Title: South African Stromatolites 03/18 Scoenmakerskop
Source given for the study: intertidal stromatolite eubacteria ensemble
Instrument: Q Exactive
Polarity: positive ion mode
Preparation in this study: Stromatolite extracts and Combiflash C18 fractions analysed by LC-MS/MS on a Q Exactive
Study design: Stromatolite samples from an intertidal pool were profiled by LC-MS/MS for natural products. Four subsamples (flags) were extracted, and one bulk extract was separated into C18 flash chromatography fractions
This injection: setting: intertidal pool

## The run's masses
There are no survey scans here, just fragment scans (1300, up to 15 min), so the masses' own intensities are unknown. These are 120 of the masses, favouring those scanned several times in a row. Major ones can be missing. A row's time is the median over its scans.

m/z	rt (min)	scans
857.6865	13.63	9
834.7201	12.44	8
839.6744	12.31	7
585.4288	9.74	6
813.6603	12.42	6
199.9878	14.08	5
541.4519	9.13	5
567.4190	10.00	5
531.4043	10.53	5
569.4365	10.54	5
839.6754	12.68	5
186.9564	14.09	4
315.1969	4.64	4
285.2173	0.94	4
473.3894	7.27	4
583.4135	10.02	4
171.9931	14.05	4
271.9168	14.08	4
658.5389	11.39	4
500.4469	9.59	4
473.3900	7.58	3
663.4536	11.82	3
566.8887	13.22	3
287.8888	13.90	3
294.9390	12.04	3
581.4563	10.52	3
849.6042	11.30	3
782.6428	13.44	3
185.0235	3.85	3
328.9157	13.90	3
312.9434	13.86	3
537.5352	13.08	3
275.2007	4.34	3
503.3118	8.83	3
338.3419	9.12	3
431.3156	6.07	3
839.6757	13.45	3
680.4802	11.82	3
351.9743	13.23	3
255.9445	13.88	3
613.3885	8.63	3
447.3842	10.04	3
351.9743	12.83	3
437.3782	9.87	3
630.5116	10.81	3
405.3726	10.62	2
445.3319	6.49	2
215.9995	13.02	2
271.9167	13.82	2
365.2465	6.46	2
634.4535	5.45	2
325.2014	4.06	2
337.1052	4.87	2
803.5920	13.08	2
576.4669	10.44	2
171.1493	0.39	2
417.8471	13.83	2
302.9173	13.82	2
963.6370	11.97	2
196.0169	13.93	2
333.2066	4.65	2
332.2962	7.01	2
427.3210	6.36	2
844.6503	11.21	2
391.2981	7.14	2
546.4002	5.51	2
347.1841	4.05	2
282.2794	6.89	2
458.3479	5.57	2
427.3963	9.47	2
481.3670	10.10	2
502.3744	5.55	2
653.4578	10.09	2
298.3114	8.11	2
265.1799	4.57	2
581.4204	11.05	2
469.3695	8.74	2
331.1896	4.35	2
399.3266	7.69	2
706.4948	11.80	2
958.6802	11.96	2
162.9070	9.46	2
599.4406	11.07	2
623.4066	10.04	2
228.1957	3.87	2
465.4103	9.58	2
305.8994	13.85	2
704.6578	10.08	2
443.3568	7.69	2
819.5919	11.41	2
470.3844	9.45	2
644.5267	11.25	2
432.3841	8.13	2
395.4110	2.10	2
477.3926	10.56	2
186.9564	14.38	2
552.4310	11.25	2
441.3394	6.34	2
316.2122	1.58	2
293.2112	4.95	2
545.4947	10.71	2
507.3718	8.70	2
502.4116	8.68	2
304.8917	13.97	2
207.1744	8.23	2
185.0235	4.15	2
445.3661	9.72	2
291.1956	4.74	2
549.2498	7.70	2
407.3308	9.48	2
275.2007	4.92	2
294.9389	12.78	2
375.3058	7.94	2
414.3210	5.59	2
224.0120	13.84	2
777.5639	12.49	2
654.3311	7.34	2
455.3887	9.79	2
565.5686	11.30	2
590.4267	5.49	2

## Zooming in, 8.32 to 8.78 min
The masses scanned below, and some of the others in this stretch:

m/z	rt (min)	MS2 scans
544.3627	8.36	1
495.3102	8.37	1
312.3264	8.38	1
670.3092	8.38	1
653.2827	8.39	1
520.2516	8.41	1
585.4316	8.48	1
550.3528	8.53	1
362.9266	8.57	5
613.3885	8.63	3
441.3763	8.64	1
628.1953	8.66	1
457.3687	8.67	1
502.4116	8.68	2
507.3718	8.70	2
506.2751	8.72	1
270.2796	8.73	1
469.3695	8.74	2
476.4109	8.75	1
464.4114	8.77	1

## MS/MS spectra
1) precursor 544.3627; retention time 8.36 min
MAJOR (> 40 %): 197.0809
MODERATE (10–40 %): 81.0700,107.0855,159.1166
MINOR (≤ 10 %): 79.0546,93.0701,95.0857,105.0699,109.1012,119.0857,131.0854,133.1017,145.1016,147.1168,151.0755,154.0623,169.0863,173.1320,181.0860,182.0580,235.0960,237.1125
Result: Ranked ion formulas (unconfirmed): C32H50NO6+, score 0.76. Assuming C32H50NO6+: assigned product ions: 237.1125 C13H17O4+, 197.0809 C10H13O4+, 181.0860 C10H13O3+, 173.1320 C13H17+, 169.0863 C9H13O3+, 159.1166 C12H15+, 151.0755 C9H11O2+, 147.1168 C11H15+, 145.1016 C11H13+, 133.1017 C10H13+, 131.0854 C10H11+, 119.0857 C9H11+, 109.1012 C8H13+, 107.0855 C8H11+, 105.0699 C8H9+, 95.0857 C7H11+, 93.0701 C7H9+, 81.0700 C6H9+.

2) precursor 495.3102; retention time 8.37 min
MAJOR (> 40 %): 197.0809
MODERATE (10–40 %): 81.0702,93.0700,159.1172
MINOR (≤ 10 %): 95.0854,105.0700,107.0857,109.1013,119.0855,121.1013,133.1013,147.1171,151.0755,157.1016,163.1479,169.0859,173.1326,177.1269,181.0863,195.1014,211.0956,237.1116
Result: Ranked ion formulas (unconfirmed): C31H43O5+, score 0.78. Assuming C31H43O5+: assigned product ions: 237.1116 C13H17O4+, 197.0809 C10H13O4+, 181.0863 C10H13O3+, 173.1326 C13H17+, 169.0859 C9H13O3+, 159.1172 C12H15+, 157.1016 C12H13+, 151.0755 C9H11O2+, 147.1171 C11H15+, 133.1013 C10H13+, 119.0855 C9H11+, 109.1013 C8H13+, 107.0857 C8H11+, 105.0700 C8H9+, 95.0854 C7H11+, 93.0700 C7H9+, 81.0702 C6H9+.

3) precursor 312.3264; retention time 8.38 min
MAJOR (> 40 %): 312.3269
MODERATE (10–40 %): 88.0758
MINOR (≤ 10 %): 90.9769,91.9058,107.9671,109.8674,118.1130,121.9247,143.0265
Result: Best ion formula, uncertain: C20H42NO+. Confidence 0.74.
Structure candidates for C20H41NO [M+H]+, most likely first:
- 0.06 4-hexadecylmorpholine, CCCCCCCCCCCCCCCCN1CCOCC1
- 0.04 N-hexadecylbutanamide, CCCCCCCCCCCCCCCCNC(=O)CCC
- 0.90 other
Peak formulas, by exact mass:
- 88.0758 C4H10NO+
- 312.3269 precursor

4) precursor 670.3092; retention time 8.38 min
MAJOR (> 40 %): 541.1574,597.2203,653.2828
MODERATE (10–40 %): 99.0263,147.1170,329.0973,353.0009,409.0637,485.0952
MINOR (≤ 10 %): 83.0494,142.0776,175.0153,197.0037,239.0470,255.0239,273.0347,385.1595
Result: Mass differences fit NH3 to 653.2828. By mass alone: 147.1170 C11H15+.

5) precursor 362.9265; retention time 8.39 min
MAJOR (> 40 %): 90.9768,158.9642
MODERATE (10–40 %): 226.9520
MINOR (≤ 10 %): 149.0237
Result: Likely salt cluster ion. Confidence 0.94.

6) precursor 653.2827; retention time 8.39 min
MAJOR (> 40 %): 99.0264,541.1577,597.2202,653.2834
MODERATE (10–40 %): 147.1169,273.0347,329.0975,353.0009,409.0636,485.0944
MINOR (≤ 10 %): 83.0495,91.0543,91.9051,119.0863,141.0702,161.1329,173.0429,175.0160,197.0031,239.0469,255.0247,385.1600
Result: Mass differences fit C4H8 to 597.2202. By mass alone: 147.1169 C11H15+.

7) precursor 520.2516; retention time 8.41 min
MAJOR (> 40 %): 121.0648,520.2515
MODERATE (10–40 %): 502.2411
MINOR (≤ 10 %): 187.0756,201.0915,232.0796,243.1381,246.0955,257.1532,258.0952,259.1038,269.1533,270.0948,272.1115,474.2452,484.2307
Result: Mass differences fit H2O to 502.2411. Ranked ion formulas (unconfirmed): C25H39NNaO9+, score 0.81. If right, neutral C25H39NO9, [M+Na]+. Assuming C25H39NNaO9+: assigned product ions: 502.2411 C25H37NNaO8+, 270.0948 C10H17NNaO6+, 259.1038 C8H19O9+, 258.0952 C9H17NNaO6+, 243.1381 C16H19O2+, 232.0796 C7H15NNaO6+, 187.0756 C12H11O2+, 121.0648 C8H9O+.

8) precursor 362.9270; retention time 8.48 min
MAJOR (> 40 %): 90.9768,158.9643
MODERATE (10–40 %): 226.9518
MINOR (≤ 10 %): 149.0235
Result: Likely salt cluster ion. Confidence 0.94.

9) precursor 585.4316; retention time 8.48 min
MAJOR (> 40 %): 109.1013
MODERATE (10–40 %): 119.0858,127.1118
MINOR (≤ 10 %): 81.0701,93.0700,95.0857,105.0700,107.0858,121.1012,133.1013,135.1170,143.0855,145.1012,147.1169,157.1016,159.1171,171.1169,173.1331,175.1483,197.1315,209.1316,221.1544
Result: [M+H]+ of C40H56O3; a weak lead is Antheraxanthin, CC(C=CC=C(C)C=CC1=C(C)CC(O)CC1(C)C)=CC=CC=C(C)C=CC=C(C)C=CC12OC1(C)CC(O)CC2(C)C or something close to it. Confidence 0.64.
Peak formulas, by exact mass:
- 81.0701 C6H9+
- 93.0700 C7H9+
- 95.0857 C7H11+
- 107.0858 C8H11+
- 109.1013 C8H13+
- 119.0858 C9H11+
- 121.1012 C9H13+
- 127.1118 C8H15O+
- 133.1013 C10H13+
- 135.1170 C10H15+
- 145.1012 C11H13+
- 147.1169 C11H15+
- 157.1016 C12H13+
- 159.1171 C12H15+
- 175.1483 C13H19+
- 209.1316 C16H17+
- 221.1544 C14H21O2+

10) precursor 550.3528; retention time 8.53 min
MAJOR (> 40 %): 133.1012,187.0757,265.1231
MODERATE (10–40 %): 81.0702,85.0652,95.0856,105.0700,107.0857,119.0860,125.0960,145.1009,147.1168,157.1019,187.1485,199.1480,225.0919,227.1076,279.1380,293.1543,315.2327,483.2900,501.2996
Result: Ranked ion formulas (unconfirmed): C34H48NO5+, score 0.78. Assuming C34H48NO5+: fragments: 501.2996 C33H41O4+, 483.2900 C33H39O3+, 315.2327 C21H31O2+, 293.1543 C20H21O2+, 279.1380 C19H19O2+, 265.1231 C18H17O2+, 227.1076 C15H15O2+, 225.0919 C15H13O2+, 199.1480 C15H19+, 187.1485 C14H19+, 187.0757 C12H11O2+, 157.1019 C12H13+, 147.1168 C11H15+, 145.1009 C11H13+, 133.1012 C10H13+, 125.0960 C8H13O+, 119.0860 C9H11+, 107.0857 C8H11+, 105.0700 C8H9+, 95.0856 C7H11+, 85.0652 C5H9O+, 81.0702 C6H9+.

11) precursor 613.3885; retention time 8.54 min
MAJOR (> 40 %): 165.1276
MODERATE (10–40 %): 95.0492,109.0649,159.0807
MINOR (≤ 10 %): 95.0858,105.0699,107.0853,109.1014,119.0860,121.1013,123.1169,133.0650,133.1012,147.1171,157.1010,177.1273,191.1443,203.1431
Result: Ranked ion formulas (unconfirmed): C40H53O5+, score 0.70. If right, neutral C40H52O5, [M+H]+. Assuming C40H53O5+: fragments: 203.1431 C14H19O+, 165.1276 C11H17O+, 159.0807 C11H11O+, 147.1171 C11H15+, 133.0650 C9H9O+, 109.0649 C7H9O+, 107.0853 C8H11+, 95.0492 C6H7O+.

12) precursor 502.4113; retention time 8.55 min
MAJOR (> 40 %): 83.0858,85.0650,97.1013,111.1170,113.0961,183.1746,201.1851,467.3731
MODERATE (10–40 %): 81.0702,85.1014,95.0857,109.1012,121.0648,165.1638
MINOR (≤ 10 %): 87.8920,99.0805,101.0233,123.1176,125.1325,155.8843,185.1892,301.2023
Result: Best ion formula, uncertain: C28H56NO6+.
Peak formulas, by exact mass:
- 81.0702 C6H9+
- 83.0858 C6H11+
- 85.0650 C5H9O+
- 85.1014 C6H13+
- 95.0857 C7H11+
- 97.1013 C7H13+
- 99.0805 C6H11O+
- 101.0233 C4H5O3+
- 109.1012 C8H13+
- 111.1170 C8H15+
- 113.0961 C7H13O+
- 121.0648 C8H9O+
- 123.1176 C9H15+
- 125.1325 C9H17+
- 165.1638 C12H21+
- 183.1746 C12H23O+
- 185.1892 C12H25O+
- 201.1851 C12H25O2+
- 301.2023 C16H29O5+
- 467.3731 C28H51O5+ (loss of H2O + NH3)

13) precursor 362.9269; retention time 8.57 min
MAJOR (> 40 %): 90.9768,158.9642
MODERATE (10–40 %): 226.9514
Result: Likely salt cluster ion. Confidence 0.94.

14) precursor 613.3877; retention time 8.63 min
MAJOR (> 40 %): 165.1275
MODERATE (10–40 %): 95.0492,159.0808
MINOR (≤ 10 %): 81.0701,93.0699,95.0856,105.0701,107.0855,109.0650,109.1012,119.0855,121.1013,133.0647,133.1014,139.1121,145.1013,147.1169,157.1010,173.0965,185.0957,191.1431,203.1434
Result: By mass alone: 165.1275 C11H17O+, 147.1169 C11H15+, 109.0650 C7H9O+, 107.0855 C8H11+, 95.0492 C6H7O+. Ranked ion formulas (unconfirmed): C33H58O8P+, score 0.44; C40H53O5+, score 0.31.

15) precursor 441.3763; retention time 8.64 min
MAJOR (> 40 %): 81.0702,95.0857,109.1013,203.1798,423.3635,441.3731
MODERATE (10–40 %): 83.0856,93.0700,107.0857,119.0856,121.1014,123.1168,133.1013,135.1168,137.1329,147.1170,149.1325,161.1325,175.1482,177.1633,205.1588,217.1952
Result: By mass alone: 161.1325 C12H17+, 149.1325 C11H17+, 147.1170 C11H15+, 137.1329 C10H17+, 135.1168 C10H15+, 133.1013 C10H13+, 123.1168 C9H15+, 121.1014 C9H13+, 119.0856 C9H11+, 109.1013 C8H13+, 107.0857 C8H11+, 95.0857 C7H11+, 93.0700 C7H9+, 83.0856 C6H11+, 81.0702 C6H9+.

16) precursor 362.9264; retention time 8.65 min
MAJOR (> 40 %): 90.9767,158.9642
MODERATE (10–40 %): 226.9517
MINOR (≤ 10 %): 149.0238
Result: Likely salt cluster ion. Confidence 0.94.

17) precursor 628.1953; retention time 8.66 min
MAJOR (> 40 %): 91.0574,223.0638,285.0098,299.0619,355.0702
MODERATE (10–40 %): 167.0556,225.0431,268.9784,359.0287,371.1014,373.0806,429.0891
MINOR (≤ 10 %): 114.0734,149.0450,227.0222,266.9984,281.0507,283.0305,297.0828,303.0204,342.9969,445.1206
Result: Likely siloxane background ion. Confidence 0.95.

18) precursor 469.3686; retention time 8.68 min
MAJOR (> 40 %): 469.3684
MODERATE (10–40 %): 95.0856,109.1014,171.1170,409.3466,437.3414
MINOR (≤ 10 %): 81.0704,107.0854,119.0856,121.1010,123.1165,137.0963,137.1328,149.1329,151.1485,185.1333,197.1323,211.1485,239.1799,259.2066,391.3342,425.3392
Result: Composition C31H49O3+; not identified further. Confidence 0.98.
Structure candidates for C31H48O3 [M+H]+, most likely first:
- 0.25 methyl betulonate, C=C(C)C1CCC2(C(=O)OC)CCC3(C)C(CCC4C5(C)CCC(=O)C(C)(C)C5CCC43C)C12
- 0.04 C=C(C=O)C1CCC2(C(=O)OC)CCC3(C)C(CCC4C5(C)CCCC(C)(C)C5CCC43C)C12
- 0.03 COC(=O)C1(C)CCC2(C)CCC3(C)C4CCC5(C)C(C)=CC(=O)CC5C4(C)CCC3(C)C2C1 (in silico)
- 0.68 other
Peak formulas, by exact mass:
- 81.0704 C6H9+
- 95.0856 C7H11+
- 107.0854 C8H11+
- 109.1014 C8H13+
- 119.0856 C9H11+
- 121.1010 C9H13+
- 123.1165 C9H15+
- 137.0963 C9H13O+
- 137.1328 C10H17+
- 149.1329 C11H17+
- 151.1485 C11H19+
- 171.1170 C13H15+
- 185.1333 C14H17+
- 197.1323 C15H17+
- 211.1485 C16H19+
- 239.1799 C18H23+
- 259.2066 C18H27O+
- 391.3342 C29H43+ (loss of C2H6O3)
- 409.3466 C29H45O+ (loss of C2H4O2)
- 437.3414 C30H45O2+ (loss of CH4O)
- 469.3684 precursor

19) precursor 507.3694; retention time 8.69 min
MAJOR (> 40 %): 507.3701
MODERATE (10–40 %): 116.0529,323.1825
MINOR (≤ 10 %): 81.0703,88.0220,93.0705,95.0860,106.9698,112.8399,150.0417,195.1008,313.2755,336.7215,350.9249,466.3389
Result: By mass alone: 95.0860 C7H11+, 93.0705 C7H9+, 81.0703 C6H9+.

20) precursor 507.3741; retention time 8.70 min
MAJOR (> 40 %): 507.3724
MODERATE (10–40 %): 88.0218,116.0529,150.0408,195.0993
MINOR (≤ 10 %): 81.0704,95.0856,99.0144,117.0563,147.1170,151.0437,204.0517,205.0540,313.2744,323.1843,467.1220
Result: By mass alone: 147.1170 C11H15+, 95.0856 C7H11+, 81.0704 C6H9+.

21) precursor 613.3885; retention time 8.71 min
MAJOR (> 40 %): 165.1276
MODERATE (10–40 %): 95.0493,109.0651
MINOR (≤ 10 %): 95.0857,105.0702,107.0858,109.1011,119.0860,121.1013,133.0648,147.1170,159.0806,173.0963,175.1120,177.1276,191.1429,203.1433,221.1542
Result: Ranked ion formulas (unconfirmed): C40H53O5+, score 0.68; C33H58O8P+, score 0.22. If right, neutral C40H52O5, [M+H]+. Assuming C40H53O5+: fragments: 203.1433 C14H19O+, 165.1276 C11H17O+, 159.0806 C11H11O+, 147.1170 C11H15+, 133.0648 C9H9O+, 109.0651 C7H9O+, 107.0858 C8H11+, 105.0702 C8H9+, 95.0493 C6H7O+.

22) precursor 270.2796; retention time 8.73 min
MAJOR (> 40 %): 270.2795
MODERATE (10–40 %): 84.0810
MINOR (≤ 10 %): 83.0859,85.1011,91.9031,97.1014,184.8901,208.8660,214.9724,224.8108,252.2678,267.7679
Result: C17H36NO+; most likely C17H35NO as [M+H]+. No structure assigned. Confidence 0.89.
Peak formulas, by exact mass:
- 83.0859 C6H11+
- 84.0810 C5H10N+
- 85.1011 C6H13+
- 97.1014 C7H13+
- 252.2678 C17H34N+ (loss of H2O)
- 270.2795 precursor

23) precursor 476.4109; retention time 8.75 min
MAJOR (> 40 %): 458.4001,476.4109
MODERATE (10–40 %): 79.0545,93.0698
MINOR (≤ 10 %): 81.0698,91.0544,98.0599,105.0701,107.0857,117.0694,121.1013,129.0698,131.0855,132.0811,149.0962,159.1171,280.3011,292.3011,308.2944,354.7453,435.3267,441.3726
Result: Best ion formula, uncertain: C30H54NO3+. Confidence 0.80.
Structure candidates for C30H53NO3 [M+H]+, most likely first:
- 0.14 CC(CCCNCCCO)C1CCC2(C)C3CC=C4C(CCC(O)C4(C)C)C3(C)C(O)CC12C
- 0.86 other
Peak formulas, by exact mass:
- 79.0545 C6H7+
- 81.0698 C6H9+
- 91.0544 C7H7+
- 93.0698 C7H9+
- 98.0599 C5H8NO+
- 105.0701 C8H9+
- 107.0857 C8H11+
- 117.0694 C9H9+
- 121.1013 C9H13+
- 129.0698 C10H9+
- 131.0855 C10H11+
- 132.0811 C9H10N+
- 149.0962 C10H13O+
- 159.1171 C12H15+
- 280.3011 C19H38N+
- 292.3011 C20H38N+
- 308.2944 C20H38NO+
- 441.3726 C30H49O2+ (loss of H2O + NH3)
- 458.4001 C30H52NO2+ (loss of H2O)
- 476.4109 precursor

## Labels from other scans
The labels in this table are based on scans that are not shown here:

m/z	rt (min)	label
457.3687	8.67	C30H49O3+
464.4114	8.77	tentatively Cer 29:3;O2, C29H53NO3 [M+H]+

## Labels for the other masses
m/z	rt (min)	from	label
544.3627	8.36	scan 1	unknown
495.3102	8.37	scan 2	unknown
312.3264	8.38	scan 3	tentatively C20H42NO+
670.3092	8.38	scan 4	unknown
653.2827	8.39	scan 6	unknown
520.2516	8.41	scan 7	unknown
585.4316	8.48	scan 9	tentatively Antheraxanthin or an isomer, C40H56O3 [M+H]+
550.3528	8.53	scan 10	unknown
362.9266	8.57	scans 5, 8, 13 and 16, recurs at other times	probably a salt cluster ion (perhaps background, or a peak's tail)
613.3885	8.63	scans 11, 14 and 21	unknown
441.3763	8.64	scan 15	unknown
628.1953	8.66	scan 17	probably a siloxane background ion
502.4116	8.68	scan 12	tentatively C28H56NO6+
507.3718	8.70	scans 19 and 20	unknown
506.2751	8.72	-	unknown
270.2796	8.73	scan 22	probably C17H35NO [M+H]+
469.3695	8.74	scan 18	C31H49O3+
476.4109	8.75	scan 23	tentatively C30H54NO3+